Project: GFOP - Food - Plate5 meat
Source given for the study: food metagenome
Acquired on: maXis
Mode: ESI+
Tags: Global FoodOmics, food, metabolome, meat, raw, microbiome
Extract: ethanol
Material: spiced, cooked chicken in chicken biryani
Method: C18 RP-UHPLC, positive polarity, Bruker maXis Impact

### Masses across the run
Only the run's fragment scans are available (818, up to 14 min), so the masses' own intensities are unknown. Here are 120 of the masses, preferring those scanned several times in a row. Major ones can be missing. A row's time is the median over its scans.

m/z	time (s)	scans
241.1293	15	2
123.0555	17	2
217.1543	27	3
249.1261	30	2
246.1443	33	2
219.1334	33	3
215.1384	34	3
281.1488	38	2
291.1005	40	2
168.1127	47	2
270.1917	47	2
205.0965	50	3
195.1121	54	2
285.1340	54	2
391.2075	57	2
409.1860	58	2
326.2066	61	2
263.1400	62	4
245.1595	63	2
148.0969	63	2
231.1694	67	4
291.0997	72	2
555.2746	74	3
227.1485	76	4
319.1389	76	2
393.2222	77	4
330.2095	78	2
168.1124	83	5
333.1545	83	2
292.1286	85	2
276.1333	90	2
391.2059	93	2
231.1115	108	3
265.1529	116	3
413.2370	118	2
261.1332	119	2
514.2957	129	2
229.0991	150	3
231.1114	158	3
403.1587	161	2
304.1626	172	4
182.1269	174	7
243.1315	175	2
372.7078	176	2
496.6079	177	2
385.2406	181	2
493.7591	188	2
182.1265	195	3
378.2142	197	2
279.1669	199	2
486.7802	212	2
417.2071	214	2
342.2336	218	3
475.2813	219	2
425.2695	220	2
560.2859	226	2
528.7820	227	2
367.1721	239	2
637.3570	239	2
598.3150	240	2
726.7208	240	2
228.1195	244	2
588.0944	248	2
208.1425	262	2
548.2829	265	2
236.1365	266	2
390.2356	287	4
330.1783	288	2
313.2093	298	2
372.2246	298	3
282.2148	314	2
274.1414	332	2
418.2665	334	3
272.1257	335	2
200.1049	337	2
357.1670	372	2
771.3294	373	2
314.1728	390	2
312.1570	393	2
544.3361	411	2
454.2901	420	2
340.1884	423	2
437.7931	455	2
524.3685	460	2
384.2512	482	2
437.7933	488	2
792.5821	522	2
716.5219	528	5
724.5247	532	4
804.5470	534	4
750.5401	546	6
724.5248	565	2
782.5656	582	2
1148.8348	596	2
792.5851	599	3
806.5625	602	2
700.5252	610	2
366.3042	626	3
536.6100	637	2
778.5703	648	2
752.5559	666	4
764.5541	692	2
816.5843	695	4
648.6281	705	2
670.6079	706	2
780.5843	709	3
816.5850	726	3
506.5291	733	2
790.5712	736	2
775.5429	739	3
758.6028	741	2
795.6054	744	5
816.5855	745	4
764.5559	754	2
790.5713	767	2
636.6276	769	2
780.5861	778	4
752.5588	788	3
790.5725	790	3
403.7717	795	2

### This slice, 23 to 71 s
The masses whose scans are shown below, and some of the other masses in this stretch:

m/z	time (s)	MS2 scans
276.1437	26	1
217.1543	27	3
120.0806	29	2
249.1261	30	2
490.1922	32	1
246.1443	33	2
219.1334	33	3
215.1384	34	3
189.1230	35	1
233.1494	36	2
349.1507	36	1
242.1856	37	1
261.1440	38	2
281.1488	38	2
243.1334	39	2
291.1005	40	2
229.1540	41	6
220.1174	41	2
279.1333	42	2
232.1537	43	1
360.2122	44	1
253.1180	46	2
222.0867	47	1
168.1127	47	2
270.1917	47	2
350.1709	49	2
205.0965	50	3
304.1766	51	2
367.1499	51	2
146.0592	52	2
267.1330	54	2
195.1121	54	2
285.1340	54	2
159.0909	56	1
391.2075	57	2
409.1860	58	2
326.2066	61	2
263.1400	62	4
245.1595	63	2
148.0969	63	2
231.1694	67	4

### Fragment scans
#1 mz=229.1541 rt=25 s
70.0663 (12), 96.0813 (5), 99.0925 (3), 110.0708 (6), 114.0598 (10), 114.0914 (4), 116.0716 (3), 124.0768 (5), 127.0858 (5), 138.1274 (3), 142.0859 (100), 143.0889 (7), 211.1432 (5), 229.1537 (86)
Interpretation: [M]+ of C11H21N2O3; best candidate, uncertain: Tmap, CC(C(=O)N1CCCC1C(=O)[O-])[N+](C)(C)C.
Structure candidates, most likely first: Tmap, CC(C(=O)N1CCCC1C(=O)[O-])[N+](C)(C)C as [M]+: 0.66; C[N+](C)(C)CCC(=O)N1CCCC1C(=O)O as [M]+ (in silico): 0.03; something else: 0.31
Peaks: m/z 229.1537 precursor; m/z 211.1432 C11H19N2O2+ (loss of H2O); m/z 142.0859 C7H12NO2+ (loss of C4H9NO); m/z 127.0858 C6H11N2O+; m/z 96.0813 C6H10N+

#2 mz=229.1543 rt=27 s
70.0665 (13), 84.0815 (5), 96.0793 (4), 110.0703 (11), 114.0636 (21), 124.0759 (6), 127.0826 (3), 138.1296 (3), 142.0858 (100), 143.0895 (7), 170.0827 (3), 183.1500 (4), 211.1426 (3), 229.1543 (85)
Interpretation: Likely Tmap, CC(C(=O)N1CCCC1C(=O)[O-])[N+](C)(C)C (C11H21N2O3, [M]+). This scan alone may not settle the call.
Structure candidates for C11H20N2O3 [M]+, most likely first: Tmap, CC(C(=O)N1CCCC1C(=O)[O-])[N+](C)(C)C: 0.73; something else: 0.27
Peaks: m/z 229.1543 precursor; m/z 142.0858 C7H12NO2+ (loss of C4H9NO); m/z 124.0759 C7H10NO+; m/z 96.0793 C6H10N+; m/z 84.0815 C5H10N+

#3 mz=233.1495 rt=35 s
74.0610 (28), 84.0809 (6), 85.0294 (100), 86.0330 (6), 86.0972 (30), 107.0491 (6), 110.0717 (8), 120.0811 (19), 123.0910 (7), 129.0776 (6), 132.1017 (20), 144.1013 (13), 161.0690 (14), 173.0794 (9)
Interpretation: Ion C10H21N2O4+, likely [M+H]+ of C10H20N2O4; structure open.

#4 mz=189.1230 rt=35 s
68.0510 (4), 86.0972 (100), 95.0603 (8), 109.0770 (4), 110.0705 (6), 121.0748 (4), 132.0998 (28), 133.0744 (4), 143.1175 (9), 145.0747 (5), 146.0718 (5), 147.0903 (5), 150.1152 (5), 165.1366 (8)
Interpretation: Ranked ion formulas (unconfirmed): C8H17N2O3+ 0.49. Low-mass fragments fit 86.0972 C5H12N+. Commonly read as 86.0972 (leucine or isoleucine immonium), though other structures fit.

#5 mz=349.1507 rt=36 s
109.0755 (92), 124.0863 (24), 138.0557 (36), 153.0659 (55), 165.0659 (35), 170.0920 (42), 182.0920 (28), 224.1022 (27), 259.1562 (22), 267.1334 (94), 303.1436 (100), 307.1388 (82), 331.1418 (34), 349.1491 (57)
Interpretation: Ion C16H21N4O5+, likely [M+H]+ of C16H20N4O5; structure open.
Peaks: m/z 349.1491 precursor; m/z 307.1388 C14H19N4O4+ (loss of C2H2O); m/z 303.1436 C15H19N4O3+ (loss of CH2O2); m/z 267.1334 C13H19N2O4+ (loss of C3H2N2O); m/z 259.1562 C14H19N4O+ (loss of C2H2O4); m/z 224.1022 C10H14N3O3+; m/z 182.0920 C8H12N3O2+; m/z 170.0920 C7H12N3O2+; m/z 165.0659 C8H9N2O2+; m/z 153.0659 C7H9N2O2+; m/z 124.0863 C6H10N3+; m/z 109.0755 C6H9N2+

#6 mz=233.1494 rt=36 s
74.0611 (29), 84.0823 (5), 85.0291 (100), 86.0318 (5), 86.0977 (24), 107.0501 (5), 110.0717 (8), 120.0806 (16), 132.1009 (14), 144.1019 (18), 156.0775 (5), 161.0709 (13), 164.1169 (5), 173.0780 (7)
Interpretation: The ion is C10H21N2O4+.
Peaks: m/z 144.1019 C7H14NO2+ (loss of C3H7NO2); m/z 132.1009 C6H14NO2+; m/z 120.0806 C8H10N+; m/z 85.0291 C4H5O2+

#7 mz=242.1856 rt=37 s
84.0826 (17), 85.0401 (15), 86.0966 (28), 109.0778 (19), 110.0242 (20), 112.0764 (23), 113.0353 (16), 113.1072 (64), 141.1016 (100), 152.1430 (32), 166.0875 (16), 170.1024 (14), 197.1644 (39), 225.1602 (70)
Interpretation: Ion C12H24N3O2+, likely [M+H]+ of C12H23N3O2; structure open. Likely class: Carboxylic acids and derivatives.
Structure candidates for C12H23N3O2 [M+H]+, most likely first: 3-(4-aminobutyl)-6-(2-methylpropyl)piperazine-2,5-dione, CC(C)CC1NC(=O)C(CCCCN)NC1=O: 0.27; 3-(4-aminobutyl)-6-[(2S)-butan-2-yl]piperazine-2,5-dione, CCC(C)C1NC(=O)C(CCCCN)NC1=O (in silico): 0.08; something else: 0.65
Peaks: m/z 225.1602 C12H21N2O2+ (loss of NH3); m/z 197.1644 C11H21N2O+ (loss of CH3NO); m/z 152.1430 C10H18N+ (loss of C2H6N2O2); m/z 141.1016 C7H13N2O+; m/z 113.1072 C6H13N2+; m/z 113.0353 C4H5N2O2+; m/z 112.0764 C6H10NO+; m/z 110.0242 C5H4NO2+; m/z 86.0966 C5H12N+; m/z 85.0401 C3H5N2O+

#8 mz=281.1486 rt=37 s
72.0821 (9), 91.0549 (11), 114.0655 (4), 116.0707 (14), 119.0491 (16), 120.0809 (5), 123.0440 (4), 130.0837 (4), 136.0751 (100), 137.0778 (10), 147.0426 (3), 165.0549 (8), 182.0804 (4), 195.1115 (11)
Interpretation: Ion C14H21N2O4+, likely [M+H]+ of C14H20N2O4; structure open. Likely class: Carboxylic acids and derivatives.
Structure candidates for C14H20N2O4 [M+H]+, most likely first: CCCC(N)C(=O)NC(Cc1ccc(O)cc1)C(=O)O: 0.11; Tyrosyl-Valine, CC(C)C(NC(=O)C(N)Cc1ccc(O)cc1)C(=O)O: 0.05; CCC(CN)C(=O)NC(Cc1ccc(O)cc1)C(=O)O: 0.03; something else: 0.81
Peaks: m/z 195.1115 C10H15N2O2+ (loss of C4H6O2); m/z 182.0804 C9H12NO3+ (loss of C5H9NO); m/z 165.0549 C9H9O3+; m/z 136.0751 C8H10NO+; m/z 123.0440 C7H7O2+; m/z 120.0809 C8H10N+; m/z 119.0491 C8H7O+; m/z 116.0707 C5H10NO2+; m/z 91.0549 C7H7+

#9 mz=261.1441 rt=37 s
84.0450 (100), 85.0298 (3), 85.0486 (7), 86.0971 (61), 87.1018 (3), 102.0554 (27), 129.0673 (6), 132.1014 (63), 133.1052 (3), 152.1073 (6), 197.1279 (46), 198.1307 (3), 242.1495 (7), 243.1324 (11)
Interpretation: Ion C11H21N2O5+, likely [M+H]+ of C11H20N2O5; structure open. Likely class: Carboxylic acids and derivatives.
Structure candidates for C11H20N2O5 [M+H]+, most likely first: Glu-Leu, CC(C)CC(NC(=O)C(N)CCC(=O)O)C(=O)O: 0.50; glutamylisoleucine, CCC(C)C(NC(=O)C(N)CCC(=O)O)C(=O)O: 0.04; something else: 0.46
Peaks: m/z 243.1324 C11H19N2O4+ (loss of H2O); m/z 197.1279 C10H17N2O2+ (loss of CH2O2 + H2O); m/z 152.1073 C9H14NO+; m/z 132.1014 C6H14NO2+; m/z 102.0554 C4H8NO2+; m/z 86.0971 C5H12N+; m/z 84.0450 C4H6NO+

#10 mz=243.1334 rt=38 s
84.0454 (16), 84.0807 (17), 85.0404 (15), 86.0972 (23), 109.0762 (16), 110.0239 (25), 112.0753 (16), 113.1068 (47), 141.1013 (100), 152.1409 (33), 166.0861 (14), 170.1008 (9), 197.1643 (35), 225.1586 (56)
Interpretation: Ion formula probably C11H19N2O4+.
Peaks: m/z 166.0861 C9H12NO2+ (loss of C2H7NO2); m/z 141.1013 C7H13N2O+; m/z 113.1068 C6H13N2+; m/z 112.0753 C6H10NO+; m/z 110.0239 C5H4NO2+; m/z 109.0762 C6H9N2+; m/z 86.0972 C5H12N+; m/z 85.0404 C3H5N2O+; m/z 84.0807 C5H10N+

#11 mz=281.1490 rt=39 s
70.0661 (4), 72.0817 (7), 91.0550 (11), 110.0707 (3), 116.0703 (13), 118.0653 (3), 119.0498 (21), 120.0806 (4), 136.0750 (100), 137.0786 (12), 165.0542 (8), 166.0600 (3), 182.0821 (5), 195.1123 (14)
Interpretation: Ion C14H21N2O4+, likely [M+H]+ of C14H20N2O4; structure open.
Structure candidates for C14H20N2O4 [M+H]+, most likely first: Tyrosyl-Valine, CC(C)C(NC(=O)C(N)Cc1ccc(O)cc1)C(=O)O: 0.10; something else: 0.90
Peaks: m/z 195.1123 C10H15N2O2+ (loss of C4H6O2); m/z 165.0542 C9H9O3+; m/z 136.0750 C8H10NO+; m/z 119.0498 C8H7O+; m/z 116.0703 C5H10NO2+; m/z 91.0550 C7H7+; m/z 72.0817 C4H10N+

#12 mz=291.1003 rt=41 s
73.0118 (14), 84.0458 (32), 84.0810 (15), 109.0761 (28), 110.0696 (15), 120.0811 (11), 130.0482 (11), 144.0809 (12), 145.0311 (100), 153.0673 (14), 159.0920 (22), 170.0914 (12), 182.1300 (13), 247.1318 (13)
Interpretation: [M+H]+ of C11H18N2O5S; best candidate, uncertain: Glutamyl-S-allylcysteine, C=CCSCC(NC(=O)CCC(N)C(=O)O)C(=O)O. Likely class: Carboxylic acids and derivatives.
Structure candidates for C11H18N2O5S [M+H]+, most likely first: Glutamyl-S-allylcysteine, C=CCSCC(NC(=O)CCC(N)C(=O)O)C(=O)O: 0.51; something else: 0.49
Peaks: m/z 159.0920 C10H11N2+; m/z 153.0673 C4H13N2O2S+; m/z 145.0311 C6H9O2S+; m/z 144.0809 C10H10N+; m/z 130.0482 C5H8NO3+; m/z 120.0811 C8H10N+; m/z 109.0761 C6H9N2+; m/z 84.0810 C5H10N+

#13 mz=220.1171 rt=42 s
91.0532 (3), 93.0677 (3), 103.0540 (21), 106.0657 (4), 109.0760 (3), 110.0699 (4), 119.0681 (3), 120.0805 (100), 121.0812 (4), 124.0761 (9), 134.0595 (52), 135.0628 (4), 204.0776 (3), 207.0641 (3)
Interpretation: Ion C9H18NO5+, likely [M+H]+ of C9H17NO5; structure open. This scan alone may not settle the call.
Structure candidates for C9H17NO5 [M+H]+, most likely first: pantothenic acid, CC(C)(CO)C(O)C(=O)NCCC(=O)O: 0.29; something else: 0.71
Peaks: m/z 134.0595 C8H8NO+; m/z 124.0761 C7H10NO+; m/z 120.0805 C8H10N+; m/z 106.0657 C7H8N+; m/z 103.0540 C8H7+

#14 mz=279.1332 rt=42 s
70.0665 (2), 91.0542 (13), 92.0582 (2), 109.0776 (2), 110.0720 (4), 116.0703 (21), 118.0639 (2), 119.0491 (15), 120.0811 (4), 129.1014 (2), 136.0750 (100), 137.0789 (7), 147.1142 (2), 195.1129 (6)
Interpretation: [M+H]+ of C14H18N2O4. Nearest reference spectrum tyrosyl-proline, NC(Cc1ccc(O)cc1)C(=O)N1CCCC1C(=O)O; the fit is partial, so an isomer is as likely. (Organic acids and derivatives / Carboxylic acids and derivatives).
Peaks: m/z 136.0750 C8H10NO+; m/z 120.0811 C8H10N+; m/z 119.0491 C8H7O+; m/z 116.0703 C5H10NO2+; m/z 91.0542 C7H7+

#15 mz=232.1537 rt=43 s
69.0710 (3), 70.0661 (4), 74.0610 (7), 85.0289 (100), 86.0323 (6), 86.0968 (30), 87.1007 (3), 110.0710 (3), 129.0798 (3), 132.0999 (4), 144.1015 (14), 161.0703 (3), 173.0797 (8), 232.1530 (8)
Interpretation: Level 3: CAR 4:0 | C11H21NO4 | [M+H]+. Branching and the place of the chain on the backbone are not determined.
Peaks: m/z 232.1530 precursor; m/z 173.0797 C8H13O4+ (loss of C3H9N); m/z 144.1015 C7H14NO2+ (loss of C4H8O2); m/z 86.0968 C5H12N+; m/z 85.0289 C4H5O2+; m/z 74.0610 C3H8NO+

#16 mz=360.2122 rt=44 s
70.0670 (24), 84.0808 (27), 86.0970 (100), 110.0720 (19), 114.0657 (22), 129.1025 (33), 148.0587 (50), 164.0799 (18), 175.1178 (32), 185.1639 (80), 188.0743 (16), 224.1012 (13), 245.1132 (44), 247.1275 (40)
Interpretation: Ion formula probably C16H30N3O6+.
Structure candidates for C16H29N3O6 [M+H]+, most likely first: Leu-Val-Glu, CC(C)CC(N)C(=O)NC(C(=O)NC(CCC(=O)O)C(=O)O)C(C)C: 0.15; Ile-Val-Glu, CCC(C)C(N)C(=O)NC(C(=O)NC(CCC(=O)O)C(=O)O)C(C)C: 0.09; something else: 0.76
Peaks: m/z 247.1275 C10H19N2O5+; m/z 245.1132 C10H17N2O5+; m/z 185.1639 C10H21N2O+; m/z 164.0799 C8H10N3O+; m/z 148.0587 C5H10NO4+; m/z 129.1025 C6H13N2O+; m/z 114.0657 C4H8N3O+; m/z 86.0970 C5H12N+; m/z 84.0808 C5H10N+

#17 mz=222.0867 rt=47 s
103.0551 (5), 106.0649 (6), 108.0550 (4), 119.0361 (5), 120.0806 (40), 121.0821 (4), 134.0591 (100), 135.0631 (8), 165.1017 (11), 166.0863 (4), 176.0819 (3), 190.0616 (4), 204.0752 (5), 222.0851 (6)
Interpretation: Ion formula probably C10H12N3O3+.
Peaks: m/z 222.0851 precursor; m/z 204.0752 C10H10N3O2+ (loss of H2O); m/z 134.0591 C8H8NO+ (loss of C2H4N2O2); m/z 120.0806 C8H10N+; m/z 106.0649 C7H8N+; m/z 103.0551 C8H7+

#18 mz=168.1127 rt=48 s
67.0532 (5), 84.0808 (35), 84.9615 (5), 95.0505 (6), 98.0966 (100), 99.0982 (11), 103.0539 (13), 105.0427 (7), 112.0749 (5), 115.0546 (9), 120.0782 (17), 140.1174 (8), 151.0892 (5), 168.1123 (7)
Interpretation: Ranked ion formulas (unconfirmed): C8H14N3O+ 0.81. The first would be C8H13N3O as [M+H]+. Under C8H14N3O+: fragments: 140.1174 C7H14N3+, 112.0749 C6H10NO+, 98.0966 C6H12N+, 84.0808 C5H10N+, 67.0532 C5H7+.

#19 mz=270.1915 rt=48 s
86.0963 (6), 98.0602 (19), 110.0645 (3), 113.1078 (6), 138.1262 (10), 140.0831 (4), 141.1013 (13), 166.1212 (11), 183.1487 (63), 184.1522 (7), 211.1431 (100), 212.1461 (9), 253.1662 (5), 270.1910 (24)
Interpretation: Ion C12H24N5O2+, likely [M+H]+ of C12H23N5O2; structure open. Likely class: Carboxylic acids and derivatives.
Structure candidates for C12H23N5O2 [M+H]+, most likely first: cyclo(L-Leu-Arg), CC(C)CC1NC(=O)C(CCCNC(=N)N)NC1=O: 0.44; CCC(C)C1NC(=O)C(CCCNC(=N)N)NC1=O (in silico): 0.07; something else: 0.49
Peaks: m/z 270.1910 precursor; m/z 253.1662 C12H21N4O2+ (loss of NH3); m/z 211.1431 C11H19N2O2+ (loss of CH5N3); m/z 183.1487 C10H19N2O+ (loss of C2H5N3O); m/z 166.1212 C10H16NO+; m/z 141.1013 C7H13N2O+; m/z 138.1262 C9H16N+; m/z 113.1078 C6H13N2+; m/z 98.0602 C5H8NO+; m/z 86.0963 C5H12N+

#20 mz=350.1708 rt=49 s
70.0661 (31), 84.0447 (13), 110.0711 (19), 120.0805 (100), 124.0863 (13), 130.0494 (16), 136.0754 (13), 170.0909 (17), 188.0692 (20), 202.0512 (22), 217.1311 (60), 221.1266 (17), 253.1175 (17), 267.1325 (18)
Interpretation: Low-mass fragments fit 130.0494 C5H8NO3+, 120.0805 C8H10N+, 84.0447 C4H6NO+, 70.0661 C4H8N+. Commonly read as 120.0805 (phenylalanine immonium), 70.0661 (proline immonium), though other structures fit.

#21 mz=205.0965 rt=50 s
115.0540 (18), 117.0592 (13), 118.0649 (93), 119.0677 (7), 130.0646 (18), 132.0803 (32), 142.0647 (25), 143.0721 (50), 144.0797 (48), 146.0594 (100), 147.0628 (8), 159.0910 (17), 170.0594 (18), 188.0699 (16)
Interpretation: Level 2: Tryptophan | C11H12N2O2 | [M+H]+ | NC(Cc1c[nH]c2ccccc12)C(=O)O. Compound class: Organoheterocyclic compounds > Indoles and derivatives.
Peaks: m/z 188.0699 C11H10NO2+ (loss of NH3); m/z 170.0594 C11H8NO+ (loss of H2O + NH3); m/z 159.0910 C10H11N2+ tryptophan immonium; m/z 146.0594 C9H8NO+ (loss of C2H5NO); m/z 144.0797 C10H10N+ (loss of CH3NO2); m/z 142.0647 C10H8N+ (loss of CH5NO2); m/z 132.0803 C9H10N+ (piece *Cc1c[nH]c2ccccc12); m/z 130.0646 C9H8N+ indolylmethyl (quinolinium); m/z 118.0649 C8H8N+ (piece *c1c[nH]c2ccccc12); m/z 115.0540 C9H7+ (loss of C2H6N2O2)

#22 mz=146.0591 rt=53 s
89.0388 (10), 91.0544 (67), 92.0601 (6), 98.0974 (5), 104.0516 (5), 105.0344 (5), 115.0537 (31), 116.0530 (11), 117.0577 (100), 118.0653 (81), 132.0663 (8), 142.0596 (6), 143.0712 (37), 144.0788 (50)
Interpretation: The ion is C9H8NO+. Likely class: Indoles and derivatives.
Peaks: m/z 118.0653 C8H8N+ (loss of CO); m/z 91.0544 C7H7+ (loss of C2HNO); m/z 89.0388 C7H5+ (loss of C2H3NO)

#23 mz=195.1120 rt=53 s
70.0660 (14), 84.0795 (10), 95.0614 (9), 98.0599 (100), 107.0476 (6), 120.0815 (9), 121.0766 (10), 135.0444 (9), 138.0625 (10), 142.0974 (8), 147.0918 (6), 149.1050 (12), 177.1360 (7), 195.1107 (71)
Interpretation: The ion is C10H15N2O2+.
Peaks: m/z 195.1107 precursor; m/z 147.0918 C9H11N2+ (loss of CH4O2); m/z 135.0444 C8H7O2+ (loss of C2H8N2); m/z 121.0766 C7H9N2+ (loss of C3H6O2); m/z 120.0815 C8H10N+ (loss of C2H5NO2); m/z 107.0476 C7H7O+ (loss of C3H8N2O); m/z 98.0599 C5H8NO+ (loss of C5H7NO); m/z 84.0795 C5H10N+; m/z 70.0660 C4H8N+

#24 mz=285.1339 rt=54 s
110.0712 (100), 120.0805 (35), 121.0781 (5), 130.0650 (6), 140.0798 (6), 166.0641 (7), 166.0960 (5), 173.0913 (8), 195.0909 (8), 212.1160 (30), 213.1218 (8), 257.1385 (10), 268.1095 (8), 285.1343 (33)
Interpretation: The ion is C15H17N4O2+. Likely class: Carboxylic acids and derivatives.
Structure candidates, most likely first: CYCLO(-HIS-PHE), O=C1NC(Cc2cnc[nH]2)C(=O)NC1Cc1ccccc1 as [M+H]+: 0.49; Phe-his, NC(Cc1ccccc1)C(=O)NC(Cc1cnc[nH]1)C(=O)O as [M+H-H2O]+: 0.14; something else: 0.37
Peaks: m/z 285.1343 precursor; m/z 257.1385 C14H17N4O+ (loss of CO); m/z 212.1160 C13H14N3+ (loss of C2H3NO2); m/z 195.0909 C13H11N2+ (loss of C2H6N2O2); m/z 166.0960 C8H12N3O+; m/z 166.0641 C12H8N+; m/z 130.0650 C9H8N+; m/z 120.0805 C8H10N+; m/z 110.0712 C5H8N3+

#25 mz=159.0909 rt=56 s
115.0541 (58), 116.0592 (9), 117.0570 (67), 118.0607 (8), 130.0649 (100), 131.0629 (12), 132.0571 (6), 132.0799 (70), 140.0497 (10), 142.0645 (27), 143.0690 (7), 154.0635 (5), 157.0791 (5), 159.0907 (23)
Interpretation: Ion C10H11N2+, likely [M+H]+ of C10H10N2; structure open. Likely class: Indoles and derivatives.
Structure candidates for C10H10N2 [M+H]+, most likely first: 1,2,3,4-tetrahydropyrrolo[2,3-b]indole, c1ccc2c3c([nH]c2c1)NCC3: 0.39; 3-(aziridin-2-yl)-1H-indole, c1ccc2c(C3CN3)c[nH]c2c1: 0.10; 2-(1H-indol-3-yl)ethanimine, N=CCc1c[nH]c2ccccc12: 0.06; something else: 0.45
Peaks: m/z 159.0907 precursor; m/z 142.0645 C10H8N+ (loss of NH3); m/z 132.0799 C9H10N+ (loss of HCN); m/z 130.0649 C9H8N+ (loss of CH3N); m/z 115.0541 C9H7+ (loss of CH4N2)

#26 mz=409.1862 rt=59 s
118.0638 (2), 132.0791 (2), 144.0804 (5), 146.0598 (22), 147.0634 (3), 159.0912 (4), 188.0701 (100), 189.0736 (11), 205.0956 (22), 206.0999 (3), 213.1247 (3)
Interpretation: The ion is C22H25N4O4+. Likely class: Indoles and derivatives.
Peaks: m/z 205.0956 C11H13N2O2+; m/z 188.0701 C11H10NO2+; m/z 159.0912 C10H11N2+; m/z 146.0598 C9H8NO+; m/z 144.0804 C10H10N+

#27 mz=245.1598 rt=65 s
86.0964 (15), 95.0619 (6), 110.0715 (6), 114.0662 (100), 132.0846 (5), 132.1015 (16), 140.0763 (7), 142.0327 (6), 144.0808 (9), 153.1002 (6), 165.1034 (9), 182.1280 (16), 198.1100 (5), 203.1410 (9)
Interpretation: Ion C10H21N4O3+, likely [M+H]+ of C10H20N4O3; structure open. Likely class: Carboxylic acids and derivatives.
Peaks: m/z 182.1280 C9H16N3O+ (loss of CH5NO2); m/z 132.1015 C6H14NO2+; m/z 114.0662 C4H8N3O+; m/z 110.0715 C5H8N3+; m/z 86.0964 C5H12N+

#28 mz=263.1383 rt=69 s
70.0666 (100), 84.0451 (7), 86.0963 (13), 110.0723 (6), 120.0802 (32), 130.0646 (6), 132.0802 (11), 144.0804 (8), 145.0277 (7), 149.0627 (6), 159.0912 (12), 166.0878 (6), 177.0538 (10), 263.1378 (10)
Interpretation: Ion formula probably C14H19N2O3+. This scan alone may not settle the call. Some main peaks are unassigned, so the spectrum may be mixed.

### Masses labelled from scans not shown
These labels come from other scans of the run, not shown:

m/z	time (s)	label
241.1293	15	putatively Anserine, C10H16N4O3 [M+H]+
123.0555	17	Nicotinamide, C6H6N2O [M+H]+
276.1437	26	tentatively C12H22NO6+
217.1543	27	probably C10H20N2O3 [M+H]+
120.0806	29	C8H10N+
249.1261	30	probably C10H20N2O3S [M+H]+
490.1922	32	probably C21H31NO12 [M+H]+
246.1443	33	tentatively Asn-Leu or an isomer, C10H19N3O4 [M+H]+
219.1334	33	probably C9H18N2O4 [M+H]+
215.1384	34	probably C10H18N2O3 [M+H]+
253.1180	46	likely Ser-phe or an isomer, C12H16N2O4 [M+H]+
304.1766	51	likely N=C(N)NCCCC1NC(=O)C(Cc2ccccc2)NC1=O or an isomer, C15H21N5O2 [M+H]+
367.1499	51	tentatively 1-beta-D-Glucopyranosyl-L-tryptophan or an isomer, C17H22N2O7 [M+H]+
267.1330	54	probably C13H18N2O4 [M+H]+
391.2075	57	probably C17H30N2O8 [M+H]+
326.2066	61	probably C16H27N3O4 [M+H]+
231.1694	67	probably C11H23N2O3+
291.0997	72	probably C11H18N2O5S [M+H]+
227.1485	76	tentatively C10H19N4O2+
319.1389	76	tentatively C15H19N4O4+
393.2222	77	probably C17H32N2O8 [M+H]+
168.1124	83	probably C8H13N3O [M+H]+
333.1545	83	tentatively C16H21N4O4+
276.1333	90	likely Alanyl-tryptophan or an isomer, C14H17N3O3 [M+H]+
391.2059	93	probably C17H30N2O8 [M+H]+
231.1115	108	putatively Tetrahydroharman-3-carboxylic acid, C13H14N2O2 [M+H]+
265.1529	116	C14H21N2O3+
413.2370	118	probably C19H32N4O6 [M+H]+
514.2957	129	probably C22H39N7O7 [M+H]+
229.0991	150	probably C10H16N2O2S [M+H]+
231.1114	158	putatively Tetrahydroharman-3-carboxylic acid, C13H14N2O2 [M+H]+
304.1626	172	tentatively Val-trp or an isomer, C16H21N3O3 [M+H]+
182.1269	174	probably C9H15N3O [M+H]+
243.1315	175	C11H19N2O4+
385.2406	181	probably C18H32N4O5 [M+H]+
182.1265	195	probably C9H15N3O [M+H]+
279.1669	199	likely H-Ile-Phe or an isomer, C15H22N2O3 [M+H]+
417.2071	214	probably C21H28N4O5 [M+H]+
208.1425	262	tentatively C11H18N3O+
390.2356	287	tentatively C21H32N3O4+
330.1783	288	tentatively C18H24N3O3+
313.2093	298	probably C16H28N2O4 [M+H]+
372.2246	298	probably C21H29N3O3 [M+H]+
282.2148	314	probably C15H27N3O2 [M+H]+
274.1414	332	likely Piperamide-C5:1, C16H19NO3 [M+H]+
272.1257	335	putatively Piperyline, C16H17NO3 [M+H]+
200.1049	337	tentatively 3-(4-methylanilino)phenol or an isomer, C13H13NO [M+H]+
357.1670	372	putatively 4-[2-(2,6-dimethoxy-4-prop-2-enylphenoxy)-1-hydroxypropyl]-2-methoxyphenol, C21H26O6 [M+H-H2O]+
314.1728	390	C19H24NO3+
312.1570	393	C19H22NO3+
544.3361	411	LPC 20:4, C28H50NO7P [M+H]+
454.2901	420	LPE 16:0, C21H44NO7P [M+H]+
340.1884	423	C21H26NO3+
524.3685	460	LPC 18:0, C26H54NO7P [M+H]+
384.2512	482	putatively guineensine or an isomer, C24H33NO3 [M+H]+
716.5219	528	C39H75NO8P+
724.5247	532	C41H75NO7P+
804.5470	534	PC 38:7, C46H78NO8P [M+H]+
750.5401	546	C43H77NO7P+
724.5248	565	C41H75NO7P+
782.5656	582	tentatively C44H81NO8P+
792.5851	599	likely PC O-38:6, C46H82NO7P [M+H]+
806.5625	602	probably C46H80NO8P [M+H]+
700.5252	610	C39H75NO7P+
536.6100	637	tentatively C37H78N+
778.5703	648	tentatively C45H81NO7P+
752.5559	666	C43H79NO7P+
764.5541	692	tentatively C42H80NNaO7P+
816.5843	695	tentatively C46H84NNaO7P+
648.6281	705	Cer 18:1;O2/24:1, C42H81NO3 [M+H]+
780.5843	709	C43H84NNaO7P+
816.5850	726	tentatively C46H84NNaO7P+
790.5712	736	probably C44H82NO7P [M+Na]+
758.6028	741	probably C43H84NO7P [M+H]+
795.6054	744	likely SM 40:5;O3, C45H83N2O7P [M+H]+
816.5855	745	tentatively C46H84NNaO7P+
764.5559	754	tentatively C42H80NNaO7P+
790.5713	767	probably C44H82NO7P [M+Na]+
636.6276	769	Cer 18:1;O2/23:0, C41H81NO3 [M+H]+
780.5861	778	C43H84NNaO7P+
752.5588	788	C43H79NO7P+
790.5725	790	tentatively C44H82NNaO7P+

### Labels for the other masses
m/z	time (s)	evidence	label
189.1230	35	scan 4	unknown
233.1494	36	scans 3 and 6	probably C10H20N2O4 [M+H]+
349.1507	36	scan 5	probably C16H20N4O5 [M+H]+
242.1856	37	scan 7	probably C12H23N3O2 [M+H]+
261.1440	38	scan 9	probably C11H20N2O5 [M+H]+
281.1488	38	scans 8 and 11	probably C14H20N2O4 [M+H]+
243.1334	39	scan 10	tentatively C11H19N2O4+
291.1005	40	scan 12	tentatively Glutamyl-S-allylcysteine, C11H18N2O5S [M+H]+
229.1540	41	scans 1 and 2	likely Tmap, C11H21N2O3 [M]+
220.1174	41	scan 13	probably C9H17NO5 [M+H]+
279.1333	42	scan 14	tentatively tyrosyl-proline or an isomer, C14H18N2O4 [M+H]+
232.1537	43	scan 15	CAR 4:0, C11H21NO4 [M+H]+
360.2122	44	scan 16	tentatively C16H30N3O6+
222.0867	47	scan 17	tentatively C10H12N3O3+
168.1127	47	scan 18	unknown
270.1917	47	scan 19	probably C12H23N5O2 [M+H]+
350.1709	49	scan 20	unknown
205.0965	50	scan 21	putatively Tryptophan, C11H12N2O2 [M+H]+
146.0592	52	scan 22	C9H8NO+
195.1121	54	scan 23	C10H15N2O2+
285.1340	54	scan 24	C15H17N4O2+
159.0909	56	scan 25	probably C10H10N2 [M+H]+
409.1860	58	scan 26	C22H25N4O4+
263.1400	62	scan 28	tentatively C14H19N2O3+ (the spectrum may be mixed)
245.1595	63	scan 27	probably C10H20N4O3 [M+H]+
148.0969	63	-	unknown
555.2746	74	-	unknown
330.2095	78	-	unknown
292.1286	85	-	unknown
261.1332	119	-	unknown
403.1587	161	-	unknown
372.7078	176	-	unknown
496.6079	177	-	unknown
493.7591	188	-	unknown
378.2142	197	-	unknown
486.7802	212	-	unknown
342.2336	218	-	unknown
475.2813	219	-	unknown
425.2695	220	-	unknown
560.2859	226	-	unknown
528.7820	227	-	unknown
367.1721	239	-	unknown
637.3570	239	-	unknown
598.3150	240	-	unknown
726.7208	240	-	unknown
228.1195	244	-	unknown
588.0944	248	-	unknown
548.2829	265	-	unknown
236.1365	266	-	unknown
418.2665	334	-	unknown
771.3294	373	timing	probably [2M+Na]+ of the molecule that gives 357.1670 (C21H26O6)
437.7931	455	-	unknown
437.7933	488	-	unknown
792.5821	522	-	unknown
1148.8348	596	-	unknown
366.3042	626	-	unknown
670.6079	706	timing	probably [M+Na]+ of the molecule that gives 648.6281 (Cer 18:1;O2/24:1)
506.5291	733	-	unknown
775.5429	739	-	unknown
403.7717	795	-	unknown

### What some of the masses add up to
- At 372 s, 2 masses probably come from one molecule, putatively 4-[2-(2,6-dimethoxy-4-prop-2-enylphenoxy)-1-hydroxypropyl]-2-methoxyphenol (C21H26O6): 357.1670 [M+H-H2O]+ and 771.3294 [2M+Na]+.
- At 705 s, 2 masses probably come from one molecule, Cer 18:1;O2/24:1 (C42H81NO3): 648.6281 [M+H]+ and 670.6079 [M+Na]+.